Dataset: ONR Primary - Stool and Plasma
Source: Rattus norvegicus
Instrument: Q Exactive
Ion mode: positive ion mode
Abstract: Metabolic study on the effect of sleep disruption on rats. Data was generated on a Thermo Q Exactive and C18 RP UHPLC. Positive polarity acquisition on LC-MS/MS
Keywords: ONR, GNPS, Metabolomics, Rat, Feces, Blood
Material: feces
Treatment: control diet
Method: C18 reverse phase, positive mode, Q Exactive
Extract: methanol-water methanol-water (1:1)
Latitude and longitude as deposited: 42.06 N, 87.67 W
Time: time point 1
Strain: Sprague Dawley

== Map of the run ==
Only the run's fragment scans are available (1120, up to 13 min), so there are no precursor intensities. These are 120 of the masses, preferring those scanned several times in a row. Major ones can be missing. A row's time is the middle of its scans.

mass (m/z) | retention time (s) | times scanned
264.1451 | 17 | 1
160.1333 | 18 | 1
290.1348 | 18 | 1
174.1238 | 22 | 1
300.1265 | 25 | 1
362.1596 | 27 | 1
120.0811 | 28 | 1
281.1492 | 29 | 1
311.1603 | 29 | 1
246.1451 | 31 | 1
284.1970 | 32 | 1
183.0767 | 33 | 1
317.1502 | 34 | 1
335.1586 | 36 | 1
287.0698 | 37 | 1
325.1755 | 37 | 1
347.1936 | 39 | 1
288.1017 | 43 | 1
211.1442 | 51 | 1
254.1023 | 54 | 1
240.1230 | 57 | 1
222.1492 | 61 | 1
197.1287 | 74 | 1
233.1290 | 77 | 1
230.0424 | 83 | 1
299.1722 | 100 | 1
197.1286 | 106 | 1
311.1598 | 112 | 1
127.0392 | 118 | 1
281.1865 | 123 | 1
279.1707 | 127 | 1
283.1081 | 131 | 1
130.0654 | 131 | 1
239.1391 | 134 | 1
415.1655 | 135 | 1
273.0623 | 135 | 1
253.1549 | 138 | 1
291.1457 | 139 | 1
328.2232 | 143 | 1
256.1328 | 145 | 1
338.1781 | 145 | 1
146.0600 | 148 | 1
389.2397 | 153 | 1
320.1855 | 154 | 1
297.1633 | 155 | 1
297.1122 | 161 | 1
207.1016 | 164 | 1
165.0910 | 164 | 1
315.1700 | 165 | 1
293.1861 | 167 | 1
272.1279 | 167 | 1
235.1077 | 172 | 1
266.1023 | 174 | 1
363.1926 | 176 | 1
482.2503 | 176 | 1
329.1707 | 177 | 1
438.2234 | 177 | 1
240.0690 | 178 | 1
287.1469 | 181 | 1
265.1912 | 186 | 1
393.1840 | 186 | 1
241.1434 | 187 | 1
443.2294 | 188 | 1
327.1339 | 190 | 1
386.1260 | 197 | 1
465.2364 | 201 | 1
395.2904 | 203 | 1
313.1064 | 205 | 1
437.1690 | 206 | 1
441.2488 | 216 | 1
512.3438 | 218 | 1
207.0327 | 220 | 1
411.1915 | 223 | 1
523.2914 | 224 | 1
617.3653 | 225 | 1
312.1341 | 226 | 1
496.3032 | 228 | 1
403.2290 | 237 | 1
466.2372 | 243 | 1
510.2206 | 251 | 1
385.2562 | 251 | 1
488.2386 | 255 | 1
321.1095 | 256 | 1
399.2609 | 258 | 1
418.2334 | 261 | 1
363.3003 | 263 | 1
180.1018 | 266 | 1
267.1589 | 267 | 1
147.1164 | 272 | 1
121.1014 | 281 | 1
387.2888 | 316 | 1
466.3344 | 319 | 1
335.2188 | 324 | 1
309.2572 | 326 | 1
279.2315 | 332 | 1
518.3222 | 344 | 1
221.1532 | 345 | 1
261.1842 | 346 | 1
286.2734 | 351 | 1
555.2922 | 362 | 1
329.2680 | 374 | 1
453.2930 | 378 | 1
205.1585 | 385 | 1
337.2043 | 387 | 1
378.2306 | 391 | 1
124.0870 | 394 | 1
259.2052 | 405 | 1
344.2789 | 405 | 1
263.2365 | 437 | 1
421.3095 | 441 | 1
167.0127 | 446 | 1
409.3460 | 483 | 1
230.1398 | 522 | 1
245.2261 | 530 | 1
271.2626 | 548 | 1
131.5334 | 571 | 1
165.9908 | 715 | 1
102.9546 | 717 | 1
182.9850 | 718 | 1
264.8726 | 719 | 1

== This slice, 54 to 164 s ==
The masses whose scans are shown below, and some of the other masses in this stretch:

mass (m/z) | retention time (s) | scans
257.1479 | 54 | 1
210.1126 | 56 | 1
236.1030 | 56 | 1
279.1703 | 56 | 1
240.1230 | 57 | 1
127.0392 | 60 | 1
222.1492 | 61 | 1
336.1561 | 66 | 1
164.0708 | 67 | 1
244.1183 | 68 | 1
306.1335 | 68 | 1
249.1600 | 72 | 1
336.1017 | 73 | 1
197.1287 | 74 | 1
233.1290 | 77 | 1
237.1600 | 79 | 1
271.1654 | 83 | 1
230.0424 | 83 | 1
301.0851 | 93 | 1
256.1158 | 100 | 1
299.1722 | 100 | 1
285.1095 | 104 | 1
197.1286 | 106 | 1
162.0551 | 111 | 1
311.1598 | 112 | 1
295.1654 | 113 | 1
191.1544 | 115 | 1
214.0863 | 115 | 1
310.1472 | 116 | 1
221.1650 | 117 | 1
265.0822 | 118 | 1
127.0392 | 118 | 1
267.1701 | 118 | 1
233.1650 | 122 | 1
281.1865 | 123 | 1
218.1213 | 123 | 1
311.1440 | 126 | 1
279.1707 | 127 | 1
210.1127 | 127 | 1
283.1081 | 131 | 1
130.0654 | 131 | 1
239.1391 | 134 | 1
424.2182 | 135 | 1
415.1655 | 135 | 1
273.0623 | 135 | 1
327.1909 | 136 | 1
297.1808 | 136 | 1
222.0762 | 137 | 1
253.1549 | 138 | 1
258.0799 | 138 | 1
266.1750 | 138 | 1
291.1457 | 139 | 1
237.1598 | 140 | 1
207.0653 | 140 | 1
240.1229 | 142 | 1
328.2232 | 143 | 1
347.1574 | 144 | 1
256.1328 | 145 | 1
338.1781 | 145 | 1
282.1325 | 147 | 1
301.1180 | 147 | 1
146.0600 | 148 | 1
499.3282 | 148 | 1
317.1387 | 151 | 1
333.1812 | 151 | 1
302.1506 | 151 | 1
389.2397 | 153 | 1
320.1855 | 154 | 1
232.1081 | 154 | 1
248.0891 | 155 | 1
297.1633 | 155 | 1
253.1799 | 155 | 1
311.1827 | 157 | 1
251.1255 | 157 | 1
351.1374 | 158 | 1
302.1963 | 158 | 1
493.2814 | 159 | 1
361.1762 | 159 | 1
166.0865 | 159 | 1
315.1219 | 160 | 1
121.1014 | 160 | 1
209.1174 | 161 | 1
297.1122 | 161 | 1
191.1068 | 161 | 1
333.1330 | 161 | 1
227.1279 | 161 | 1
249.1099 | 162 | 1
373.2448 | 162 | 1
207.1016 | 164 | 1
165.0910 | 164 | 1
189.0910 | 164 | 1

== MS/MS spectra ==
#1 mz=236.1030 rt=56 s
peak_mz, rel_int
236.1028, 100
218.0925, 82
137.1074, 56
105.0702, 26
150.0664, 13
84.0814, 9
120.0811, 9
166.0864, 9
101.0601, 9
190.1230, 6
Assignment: Ion C11H14N3O3+, likely [M+H]+ of C11H13N3O3; structure open.
Peaks:
  84.0814 C5H10N+
  101.0601 C5H9O2+
  105.0702 C8H9+
  120.0811 C8H10N+
  137.1074 C8H13N2+
  150.0664 C7H8N3O+
  166.0864 C9H12NO2+
  218.0925 C11H12N3O2+
  236.1028 C11H14N3O3+ precursor
Candidates for C11H13N3O3 [M+H]+, with the chance of each:
  4-[(2-oxo-1,3-dihydrobenzimidazol-5-yl)amino]butanoic acid, O=C(O)CCCNc1ccc2[nH]c(=O)[nH]c2c1, p=37%
  none of these, p=63%

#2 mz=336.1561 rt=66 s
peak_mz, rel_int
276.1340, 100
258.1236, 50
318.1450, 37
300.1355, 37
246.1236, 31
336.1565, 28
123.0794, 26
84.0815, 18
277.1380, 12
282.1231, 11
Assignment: Ion C16H22N3O5+, likely [M+H]+ of C16H21N3O5; structure open.
Peaks:
  84.0815 C5H10N+
  123.0794 C6H9N3+•
  246.1236 C13H16N3O2+
  258.1236 C14H16N3O2+
  276.1340 C14H18N3O3+
  282.1231 C16H16N3O2+
  300.1355 C16H18N3O3+
  318.1450 C16H20N3O4+
  336.1565 C16H22N3O5+ precursor

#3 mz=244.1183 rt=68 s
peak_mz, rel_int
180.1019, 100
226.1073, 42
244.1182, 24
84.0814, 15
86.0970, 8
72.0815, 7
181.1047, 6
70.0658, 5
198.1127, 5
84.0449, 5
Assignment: Ion C11H18NO5+, likely [M+H]+ of C11H17NO5; structure open.
Peaks:
  70.0658 C4H8N+
  72.0815 C4H10N+
  84.0449 C4H6NO+
  84.0814 C5H10N+
  86.0970 C5H12N+
  180.1019 C10H14NO2+
  198.1127 C10H16NO3+
  226.1073 C11H16NO4+
  244.1182 C11H18NO5+ precursor

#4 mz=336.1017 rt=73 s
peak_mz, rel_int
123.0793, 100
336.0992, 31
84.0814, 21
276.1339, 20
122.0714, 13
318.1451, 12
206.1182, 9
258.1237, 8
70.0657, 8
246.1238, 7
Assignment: By mass alone: 122.0714 C6H8N3+, 84.0814 C5H10N+, 70.0657 C4H8N+. Tentative formulas, best first: C15H18N3O4S+, score 0.23.

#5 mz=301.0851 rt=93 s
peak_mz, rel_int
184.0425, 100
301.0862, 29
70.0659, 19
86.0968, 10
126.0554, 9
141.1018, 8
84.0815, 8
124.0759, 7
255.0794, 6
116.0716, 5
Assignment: Best ion formula, uncertain: C12H17N2O5S+.
Peaks:
  70.0659 C4H8N+
  84.0815 C5H10N+
  86.0968 C5H12N+
  116.0716 C5H10NO2+
  124.0759 C7H10NO+
  126.0554 C6H8NO2+
  141.1018 C7H13N2O+
  184.0425 C8H10NO2S+
  255.0794 C11H15N2O3S+
  301.0862 C12H17N2O5S+ precursor

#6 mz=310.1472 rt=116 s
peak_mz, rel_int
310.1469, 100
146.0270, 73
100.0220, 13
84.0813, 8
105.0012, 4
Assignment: Ion C16H24NO3S+; neutral C16H23NO3S, RDBE 6; structure open.
Peaks:
  84.0813 C5H10N+
  100.0220 C4H6NS+
  105.0012 C3H5O2S+
  146.0270 C5H8NO2S+
  310.1469 C16H24NO3S+ precursor

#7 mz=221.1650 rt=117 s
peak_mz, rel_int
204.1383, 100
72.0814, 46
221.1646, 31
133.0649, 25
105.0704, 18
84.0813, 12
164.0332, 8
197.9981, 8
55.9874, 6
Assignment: Ion formula C13H21N2O+; adduct and structure open.
Peaks:
  72.0814 C4H10N+
  84.0813 C5H10N+
  105.0704 C8H9+
  133.0649 C9H9O+
  204.1383 C13H18NO+
  221.1646 C13H21N2O+ precursor

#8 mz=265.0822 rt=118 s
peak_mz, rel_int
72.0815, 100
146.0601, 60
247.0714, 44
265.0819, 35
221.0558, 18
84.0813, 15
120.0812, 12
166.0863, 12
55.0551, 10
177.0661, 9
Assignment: Formula C12H12N2O5 ([M+H]+), rings plus double bonds: 8. No structure assigned.
Peaks:
  55.0551 C4H7+
  120.0812 C8H10N+
  146.0601 C9H8NO+
  166.0863 C9H12NO2+
  177.0661 C9H9N2O2+
  221.0558 C10H9N2O4+
  247.0714 C12H11N2O4+
  265.0819 C12H13N2O5+ precursor

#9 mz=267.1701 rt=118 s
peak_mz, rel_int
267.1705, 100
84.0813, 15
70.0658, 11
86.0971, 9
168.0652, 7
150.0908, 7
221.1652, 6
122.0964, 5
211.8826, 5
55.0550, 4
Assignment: Ion formula C14H23N2O3+; adduct and structure open.
Peaks:
  55.0550 C4H7+
  70.0658 C4H8N+
  84.0813 C5H10N+
  86.0971 C5H12N+
  122.0964 C8H12N+
  150.0908 C9H12NO+
  168.0652 C8H10NO3+
  221.1652 C13H21N2O+
  267.1705 C14H23N2O3+ precursor
Candidates for C14H22N2O3 [M+H]+, with the chance of each:
  O=C(O)C1CCCN1C1CCN(C(=O)C2CC2)CC1, p=5%
  CC12CN3CC(C)(CN(C1)C3(C)CCC(=O)O)C2=O, p=4%
  CC(C)C(NC(=O)C1=CCC2CCC1N2C)C(=O)O (in silico), p=4%
  none of these, p=87%

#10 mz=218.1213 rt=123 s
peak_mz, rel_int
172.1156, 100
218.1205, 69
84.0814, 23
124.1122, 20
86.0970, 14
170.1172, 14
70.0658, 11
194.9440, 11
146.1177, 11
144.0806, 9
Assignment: Ion C10H20NO2S+, likely [M+H]+ of C10H19NO2S; structure open. Likely class: Carboxylic acids and derivatives.
Peaks:
  70.0658 C4H8N+
  84.0814 C5H10N+
  86.0970 C5H12N+
  124.1122 C8H14N+
  146.1177 C7H16NO2+
  170.1172 C9H16NO2+
  172.1156 C9H18NS+
  218.1205 C10H20NO2S+ precursor
Candidates for C10H19NO2S [M+H]+, with the chance of each:
  CSCCCNC1(C(=O)O)CCCC1, p=32%
  none of these, p=68%

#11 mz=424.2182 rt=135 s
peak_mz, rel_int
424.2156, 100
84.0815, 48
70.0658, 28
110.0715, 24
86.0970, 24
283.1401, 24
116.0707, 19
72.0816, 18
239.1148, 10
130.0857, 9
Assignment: By mass alone: 116.0707 C5H10NO2+, 110.0715 C5H8N3+, 86.0970 C5H12N+, 84.0815 C5H10N+, 72.0816 C4H10N+, 70.0658 C4H8N+. Tentative formulas, best first: C19H30N5O6+, score 0.09.

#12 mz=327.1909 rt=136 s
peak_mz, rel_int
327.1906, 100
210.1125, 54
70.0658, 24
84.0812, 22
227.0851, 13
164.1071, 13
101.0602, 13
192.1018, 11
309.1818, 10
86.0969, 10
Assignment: Best ion formula, uncertain: C16H27N2O5+.
Peaks:
  70.0658 C4H8N+
  84.0812 C5H10N+
  86.0969 C5H12N+
  101.0602 C5H9O2+
  164.1071 C10H14NO+
  192.1018 C11H14NO2+
  210.1125 C11H16NO3+
  309.1818 C16H25N2O4+
  327.1906 C16H27N2O5+ precursor

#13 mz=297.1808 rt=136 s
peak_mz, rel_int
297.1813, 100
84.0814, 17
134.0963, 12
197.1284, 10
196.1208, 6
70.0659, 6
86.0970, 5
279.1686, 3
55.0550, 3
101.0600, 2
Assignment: Best ion formula, uncertain: C15H25N2O4+. Another ion of the same compound would help confirm this.
Peaks:
  55.0550 C4H7+
  70.0659 C4H8N+
  84.0814 C5H10N+
  86.0970 C5H12N+
  101.0600 C5H9O2+
  134.0963 C9H12N+
  196.1208 C10H16N2O2+•
  197.1284 C10H17N2O2+
  297.1813 C15H25N2O4+ precursor

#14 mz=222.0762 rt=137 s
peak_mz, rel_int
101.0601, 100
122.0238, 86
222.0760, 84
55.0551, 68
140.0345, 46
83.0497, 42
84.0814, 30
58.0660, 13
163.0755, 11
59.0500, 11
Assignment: Ion formula C11H12NO4+; adduct and structure open. Another ion of the same compound would help confirm this.
Peaks:
  55.0551 C4H7+
  58.0660 C3H8N+
  59.0500 C3H7O+
  83.0497 C5H7O+
  101.0601 C5H9O2+
  122.0238 C6H4NO2+
  140.0345 C6H6NO3+
  163.0755 C10H11O2+
  222.0760 C11H12NO4+ precursor

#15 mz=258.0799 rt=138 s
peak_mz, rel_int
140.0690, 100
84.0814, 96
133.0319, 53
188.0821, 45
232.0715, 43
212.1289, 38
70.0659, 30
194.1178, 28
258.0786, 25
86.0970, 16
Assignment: By mass alone: 86.0970 C5H12N+, 84.0814 C5H10N+, 70.0659 C4H8N+.

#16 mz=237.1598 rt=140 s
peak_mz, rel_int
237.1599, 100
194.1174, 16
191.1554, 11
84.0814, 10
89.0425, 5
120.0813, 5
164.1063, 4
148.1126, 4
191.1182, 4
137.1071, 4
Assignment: Ion C13H21N2O2+, likely [M+H]+ of C13H20N2O2; structure open.
Peaks:
  84.0814 C5H10N+
  120.0813 C8H10N+
  137.1071 C8H13N2+
  148.1126 C10H14N+
  164.1063 C10H14NO+
  191.1182 C11H15N2O+
  191.1554 C12H19N2+
  194.1174 C11H16NO2+
  237.1599 C13H21N2O2+ precursor
Candidates for C13H20N2O2 [M+H]+, with the chance of each:
  CC(C)C(NCCc1cccc(N)c1)C(=O)O (in silico), p=17%
  3-methyl-2-(3-pyridin-3-ylpropylamino)butanoic acid, CC(C)C(NCCCc1cccnc1)C(=O)O, p=4%
  NCCCCCNC(=O)C(O)c1ccccc1 (in silico), p=3%
  none of these, p=76%

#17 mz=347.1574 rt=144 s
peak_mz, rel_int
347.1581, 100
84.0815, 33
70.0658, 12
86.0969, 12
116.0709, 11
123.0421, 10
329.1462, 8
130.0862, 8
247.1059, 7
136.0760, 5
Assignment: Ion formula C16H24N2NaO5+; adduct and structure open. Another ion of the same compound would help confirm this.
Peaks:
  70.0658 C4H8N+
  84.0815 C5H10N+
  86.0969 C5H12N+
  116.0709 C5H10NO2+
  123.0421 C5H8NaO2+
  130.0862 C6H12NO2+
  136.0760 C8H10NO+
  247.1059 C11H16N2NaO3+
  329.1462 C16H22N2NaO4+
  347.1581 C16H24N2NaO5+ precursor

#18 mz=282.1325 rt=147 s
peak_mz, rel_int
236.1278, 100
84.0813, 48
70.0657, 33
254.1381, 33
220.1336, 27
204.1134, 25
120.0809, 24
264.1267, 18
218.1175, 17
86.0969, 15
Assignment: Ion C14H20NO5+, likely [M+H]+ of C14H19NO5; structure open.
Peaks:
  70.0657 C4H8N+
  84.0813 C5H10N+
  86.0969 C5H12N+
  120.0809 C8H10N+
  218.1175 C13H16NO2+
  220.1336 C13H18NO2+
  236.1278 C13H18NO3+
  254.1381 C13H20NO4+

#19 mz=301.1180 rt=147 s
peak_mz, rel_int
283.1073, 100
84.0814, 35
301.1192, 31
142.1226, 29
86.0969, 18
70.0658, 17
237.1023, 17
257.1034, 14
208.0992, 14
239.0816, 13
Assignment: Best ion formula, uncertain: C16H17N2O4+.
Peaks:
  70.0658 C4H8N+
  84.0814 C5H10N+
  208.0992 C14H12N2+•
  237.1023 C15H13N2O+
  239.0816 C14H11N2O2+
  283.1073 C16H15N2O3+
  301.1192 C16H17N2O4+ precursor

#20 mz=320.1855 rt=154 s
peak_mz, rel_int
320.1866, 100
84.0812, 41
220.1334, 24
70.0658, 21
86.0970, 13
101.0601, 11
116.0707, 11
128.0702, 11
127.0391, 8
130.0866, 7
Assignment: Ion formula C18H26NO4+; adduct and structure open.
Peaks:
  70.0658 C4H8N+
  84.0812 C5H10N+
  86.0970 C5H12N+
  101.0601 C5H9O2+
  116.0707 C5H10NO2+
  127.0391 C6H7O3+
  128.0702 C6H10NO2+
  130.0866 C6H12NO2+
  220.1334 C13H18NO2+
  320.1866 C18H26NO4+ precursor

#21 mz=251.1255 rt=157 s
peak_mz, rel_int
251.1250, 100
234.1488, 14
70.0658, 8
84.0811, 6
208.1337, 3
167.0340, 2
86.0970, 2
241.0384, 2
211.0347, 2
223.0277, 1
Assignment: By mass alone: 86.0970 C5H12N+, 84.0811 C5H10N+, 70.0658 C4H8N+.

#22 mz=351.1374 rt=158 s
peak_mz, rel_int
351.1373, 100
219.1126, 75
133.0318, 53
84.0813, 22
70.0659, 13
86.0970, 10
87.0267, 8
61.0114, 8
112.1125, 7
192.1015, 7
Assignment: Tentative formulas, best first: C17H23N2O4S+, score 0.63. Top candidate: [M+H]+ of C17H22N2O4S. Assuming C17H23N2O4S+: fragment formulas: 219.1126 C12H15N2O2+, 192.1015 C11H14NO2+, 133.0318 C5H9O2S+, 112.1125 C7H14N+, 87.0267 C4H7S+, 86.0970 C5H12N+, 84.0813 C5H10N+, 70.0659 C4H8N+, 61.0114 C2H5S+.

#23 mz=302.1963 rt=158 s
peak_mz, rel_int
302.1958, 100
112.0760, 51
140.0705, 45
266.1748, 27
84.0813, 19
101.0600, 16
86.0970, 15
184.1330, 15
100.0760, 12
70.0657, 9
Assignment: Ion C15H28NO5+, likely [M+H]+ of C15H27NO5; structure open.
Peaks:
  70.0657 C4H8N+
  84.0813 C5H10N+
  86.0970 C5H12N+
  100.0760 C5H10NO+
  101.0600 C5H9O2+
  112.0760 C6H10NO+
  140.0705 C7H10NO2+
  184.1330 C10H18NO2+
  266.1748 C15H24NO3+
  302.1958 C15H28NO5+ precursor

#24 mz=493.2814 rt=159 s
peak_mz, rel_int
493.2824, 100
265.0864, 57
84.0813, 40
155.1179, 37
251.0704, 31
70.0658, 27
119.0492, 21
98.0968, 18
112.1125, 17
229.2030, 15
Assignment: [M+H]+ of C28H36N4O4; a weak lead is O=C1C2c3cc(ccc3OC2c2ccc(O)cc2)C2CC(O)=NCCCN1CCCCNCCCN2 or something close to it.
Peaks:
  70.0658 C4H8N+
  84.0813 C5H10N+
  98.0968 C6H12N+
  112.1125 C7H14N+
  119.0492 C8H7O+
  155.1179 C8H15N2O+
  229.2030 C11H25N4O+
  251.0704 C16H11O3+
  265.0864 C17H13O3+
  493.2824 C28H37N4O4+ precursor
Candidates for C28H36N4O4 [M+H]+, with the chance of each:
  O=C1C2c3cc(ccc3OC2c2ccc(O)cc2)C2CC(O)=NCCCN1CCCCNCCCN2, p=37%
  O=C1CC2NCCCNCCCCN(CCCN1)C(=O)C=Cc1ccc(O)c(c1)Oc1ccc2cc1, p=6%
  O=C1CC2NCCCCNCCCN(CCCN1)C(=O)C1c3cc2ccc3OC1c1ccc(O)cc1, p=4%
  O=C1CC2NCCCNCCCCN(CCCN1)C(=O)C1c3c(cccc32)OC1c1ccc(O)cc1, p=4%
  none of these, p=49%

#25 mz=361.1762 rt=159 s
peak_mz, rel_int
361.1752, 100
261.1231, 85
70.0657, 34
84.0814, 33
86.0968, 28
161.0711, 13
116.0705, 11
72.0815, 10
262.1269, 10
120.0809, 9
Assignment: By mass alone: 120.0809 C8H10N+, 116.0705 C5H10NO2+, 86.0968 C5H12N+, 84.0814 C5H10N+, 72.0815 C4H10N+, 70.0657 C4H8N+. Tentative formulas, best first: C19H25N2O5+, score 0.45.

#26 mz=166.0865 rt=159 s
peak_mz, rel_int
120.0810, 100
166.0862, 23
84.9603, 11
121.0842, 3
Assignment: Neutral formula C9H11NO2 ([M+H]+); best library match Phenylalanine, SMILES NC(Cc1ccccc1)C(=O)O.
Peaks:
  120.0810 C8H10N+
  166.0862 C9H12NO2+ precursor

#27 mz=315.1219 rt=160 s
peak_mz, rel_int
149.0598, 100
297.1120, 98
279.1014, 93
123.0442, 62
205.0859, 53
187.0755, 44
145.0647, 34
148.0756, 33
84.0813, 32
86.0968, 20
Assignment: Mass differences fit H2O to 297.1120, 2 H2O to 279.1014. By mass alone: 123.0442 C7H7O2+, 86.0968 C5H12N+, 84.0813 C5H10N+. Tentative formulas, best first: C13H20ClN4O3+, score 0.11.

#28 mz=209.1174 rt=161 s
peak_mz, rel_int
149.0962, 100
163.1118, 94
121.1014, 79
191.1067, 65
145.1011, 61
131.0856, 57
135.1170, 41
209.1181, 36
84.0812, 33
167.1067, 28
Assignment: Mass differences fit H2O to 191.1067, CH2O2 to 163.1118, C2H4O2 to 149.0962, CH2O2 + H2O to 145.1011. By mass alone: 163.1118 C11H15O+, 149.0962 C10H13O+, 145.1011 C11H13+, 135.1170 C10H15+, 131.0856 C10H11+, 121.1014 C9H13+, 84.0812 C5H10N+.

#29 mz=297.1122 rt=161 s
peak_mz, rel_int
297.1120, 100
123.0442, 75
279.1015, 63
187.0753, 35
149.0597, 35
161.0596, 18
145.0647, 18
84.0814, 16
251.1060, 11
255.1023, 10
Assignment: Formula only (level 4): ion C18H17O4+; adduct uncertain.
Peaks:
  123.0442 C7H7O2+
  145.0647 C10H9O+
  149.0597 C9H9O2+
  161.0596 C10H9O2+
  187.0753 C12H11O2+
  251.1060 C17H15O2+
  255.1023 C16H15O3+
  279.1015 C18H15O3+
  297.1120 C18H17O4+ precursor

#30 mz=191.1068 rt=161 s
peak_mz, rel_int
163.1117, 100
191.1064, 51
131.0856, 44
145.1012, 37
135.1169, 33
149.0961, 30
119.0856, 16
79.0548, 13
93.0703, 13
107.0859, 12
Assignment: Ion formula C12H15O2+; adduct and structure open.
Peaks:
  79.0548 C6H7+
  93.0703 C7H9+
  107.0859 C8H11+
  119.0856 C9H11+
  131.0856 C10H11+
  135.1169 C10H15+
  145.1012 C11H13+
  149.0961 C10H13O+
  163.1117 C11H15O+
  191.1064 C12H15O2+ precursor

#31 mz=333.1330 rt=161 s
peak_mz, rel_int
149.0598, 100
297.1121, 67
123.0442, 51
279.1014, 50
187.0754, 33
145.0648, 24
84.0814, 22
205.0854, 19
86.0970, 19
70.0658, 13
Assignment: Mass differences fit 2 H2O to 297.1121, 3 H2O to 279.1014, C6H10O4 to 187.0754. By mass alone: 123.0442 C7H7O2+, 86.0970 C5H12N+, 84.0814 C5H10N+, 70.0658 C4H8N+.

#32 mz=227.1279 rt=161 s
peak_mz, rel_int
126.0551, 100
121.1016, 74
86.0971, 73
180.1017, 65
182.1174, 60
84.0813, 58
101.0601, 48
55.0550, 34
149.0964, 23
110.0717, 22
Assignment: By mass alone: 149.0964 C10H13O+, 121.1016 C9H13+, 101.0601 C5H9O2+, 86.0971 C5H12N+, 84.0813 C5H10N+, 55.0550 C4H7+.

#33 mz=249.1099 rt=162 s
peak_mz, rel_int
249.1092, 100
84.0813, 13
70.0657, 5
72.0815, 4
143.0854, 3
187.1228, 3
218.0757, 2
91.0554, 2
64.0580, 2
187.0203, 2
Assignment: By mass alone: 84.0813 C5H10N+, 72.0815 C4H10N+, 70.0657 C4H8N+.

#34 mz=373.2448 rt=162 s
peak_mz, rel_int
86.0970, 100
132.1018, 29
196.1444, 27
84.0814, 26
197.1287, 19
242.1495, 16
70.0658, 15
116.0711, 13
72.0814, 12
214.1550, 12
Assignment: [M+H]+ of C17H32N4O5; a weak lead is Gln-Leu-Ile, CCC(C)C(NC(=O)C(CC(C)C)NC(=O)C(N)CCC(N)=O)C(=O)O or something close to it. Likely class: Carboxylic acids and derivatives.
Peaks:
  70.0658 C4H8N+
  72.0814 C4H10N+
  84.0814 C5H10N+
  86.0970 C5H12N+
  116.0711 C5H10NO2+
  132.1018 C6H14NO2+
  196.1444 C10H18N3O+
  197.1287 C10H17N2O2+
  214.1550 C10H20N3O2+
  242.1495 C11H20N3O3+

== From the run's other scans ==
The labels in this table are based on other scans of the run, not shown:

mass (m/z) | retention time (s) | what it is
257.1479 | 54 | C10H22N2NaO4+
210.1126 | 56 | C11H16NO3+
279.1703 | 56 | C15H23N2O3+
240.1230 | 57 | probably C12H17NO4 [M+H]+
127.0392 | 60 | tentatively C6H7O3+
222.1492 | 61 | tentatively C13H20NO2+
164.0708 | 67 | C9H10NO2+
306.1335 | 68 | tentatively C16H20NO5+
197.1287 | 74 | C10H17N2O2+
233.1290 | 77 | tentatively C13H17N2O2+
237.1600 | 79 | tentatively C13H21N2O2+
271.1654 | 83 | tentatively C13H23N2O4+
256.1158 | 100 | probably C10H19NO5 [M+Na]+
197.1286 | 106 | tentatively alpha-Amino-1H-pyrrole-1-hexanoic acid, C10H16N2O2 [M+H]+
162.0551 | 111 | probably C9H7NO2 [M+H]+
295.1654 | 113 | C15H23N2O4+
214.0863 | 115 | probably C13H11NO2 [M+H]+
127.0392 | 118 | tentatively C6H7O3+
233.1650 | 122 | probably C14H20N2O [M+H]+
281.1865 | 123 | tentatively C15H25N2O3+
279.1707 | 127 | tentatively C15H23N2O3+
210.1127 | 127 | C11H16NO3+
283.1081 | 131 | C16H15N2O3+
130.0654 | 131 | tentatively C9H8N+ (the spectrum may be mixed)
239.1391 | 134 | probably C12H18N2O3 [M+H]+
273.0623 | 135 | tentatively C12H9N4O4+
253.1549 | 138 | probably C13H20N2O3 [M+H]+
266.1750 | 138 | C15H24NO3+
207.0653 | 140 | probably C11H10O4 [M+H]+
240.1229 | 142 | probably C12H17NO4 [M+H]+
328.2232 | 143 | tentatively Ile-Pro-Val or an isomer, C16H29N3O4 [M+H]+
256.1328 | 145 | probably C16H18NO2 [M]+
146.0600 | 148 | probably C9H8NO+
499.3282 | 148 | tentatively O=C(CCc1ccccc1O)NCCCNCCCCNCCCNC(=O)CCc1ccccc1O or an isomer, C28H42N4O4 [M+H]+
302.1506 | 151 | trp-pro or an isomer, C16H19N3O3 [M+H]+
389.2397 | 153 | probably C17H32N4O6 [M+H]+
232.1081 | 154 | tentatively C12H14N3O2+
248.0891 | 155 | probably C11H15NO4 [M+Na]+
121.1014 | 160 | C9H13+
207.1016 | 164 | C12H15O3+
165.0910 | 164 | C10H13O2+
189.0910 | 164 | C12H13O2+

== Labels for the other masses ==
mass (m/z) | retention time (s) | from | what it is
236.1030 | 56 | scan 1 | probably C11H13N3O3 [M+H]+
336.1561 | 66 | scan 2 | probably C16H21N3O5 [M+H]+
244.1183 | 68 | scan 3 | probably C11H17NO5 [M+H]+
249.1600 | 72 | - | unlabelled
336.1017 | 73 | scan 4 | unlabelled
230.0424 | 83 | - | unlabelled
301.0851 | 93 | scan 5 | tentatively C12H17N2O5S+
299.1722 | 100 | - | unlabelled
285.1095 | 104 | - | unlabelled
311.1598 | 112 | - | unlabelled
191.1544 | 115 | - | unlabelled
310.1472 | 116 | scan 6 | C16H24NO3S+
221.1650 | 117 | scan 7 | C13H21N2O+
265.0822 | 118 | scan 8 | probably C12H12N2O5 [M+H]+
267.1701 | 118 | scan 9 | C14H23N2O3+
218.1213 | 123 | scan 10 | probably C10H19NO2S [M+H]+
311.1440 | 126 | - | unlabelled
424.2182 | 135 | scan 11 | unlabelled
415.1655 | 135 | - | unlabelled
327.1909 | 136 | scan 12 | tentatively C16H27N2O5+
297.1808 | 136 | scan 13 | tentatively C15H25N2O4+
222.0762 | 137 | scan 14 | probably C11H12NO4+
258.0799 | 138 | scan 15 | unlabelled
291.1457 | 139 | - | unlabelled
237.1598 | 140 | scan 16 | probably C13H20N2O2 [M+H]+
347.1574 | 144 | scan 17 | probably C16H24N2NaO5+
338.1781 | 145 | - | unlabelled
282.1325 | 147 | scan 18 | probably C14H19NO5 [M+H]+
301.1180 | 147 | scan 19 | tentatively C16H17N2O4+
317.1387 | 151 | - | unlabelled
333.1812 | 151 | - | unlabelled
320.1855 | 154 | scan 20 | C18H26NO4+
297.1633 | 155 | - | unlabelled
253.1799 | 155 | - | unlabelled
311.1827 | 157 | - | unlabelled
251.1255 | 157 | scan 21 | unlabelled
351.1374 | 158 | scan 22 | unlabelled
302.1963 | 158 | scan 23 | probably C15H27NO5 [M+H]+
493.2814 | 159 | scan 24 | tentatively O=C1C2c3cc(ccc3OC2c2ccc(O)cc2)C2CC(O)=NCCCN1CCCCNCCCN2 or an isomer, C28H36N4O4 [M+H]+
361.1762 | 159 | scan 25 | unlabelled
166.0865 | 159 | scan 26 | putatively Phenylalanine, C9H11NO2 [M+H]+
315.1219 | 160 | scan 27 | unlabelled
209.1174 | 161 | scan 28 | unlabelled
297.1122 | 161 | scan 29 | C18H17O4+
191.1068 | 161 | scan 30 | C12H15O2+
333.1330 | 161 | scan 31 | unlabelled
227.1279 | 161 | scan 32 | unlabelled
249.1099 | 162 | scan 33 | unlabelled
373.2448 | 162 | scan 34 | tentatively Gln-Leu-Ile or an isomer, C17H32N4O5 [M+H]+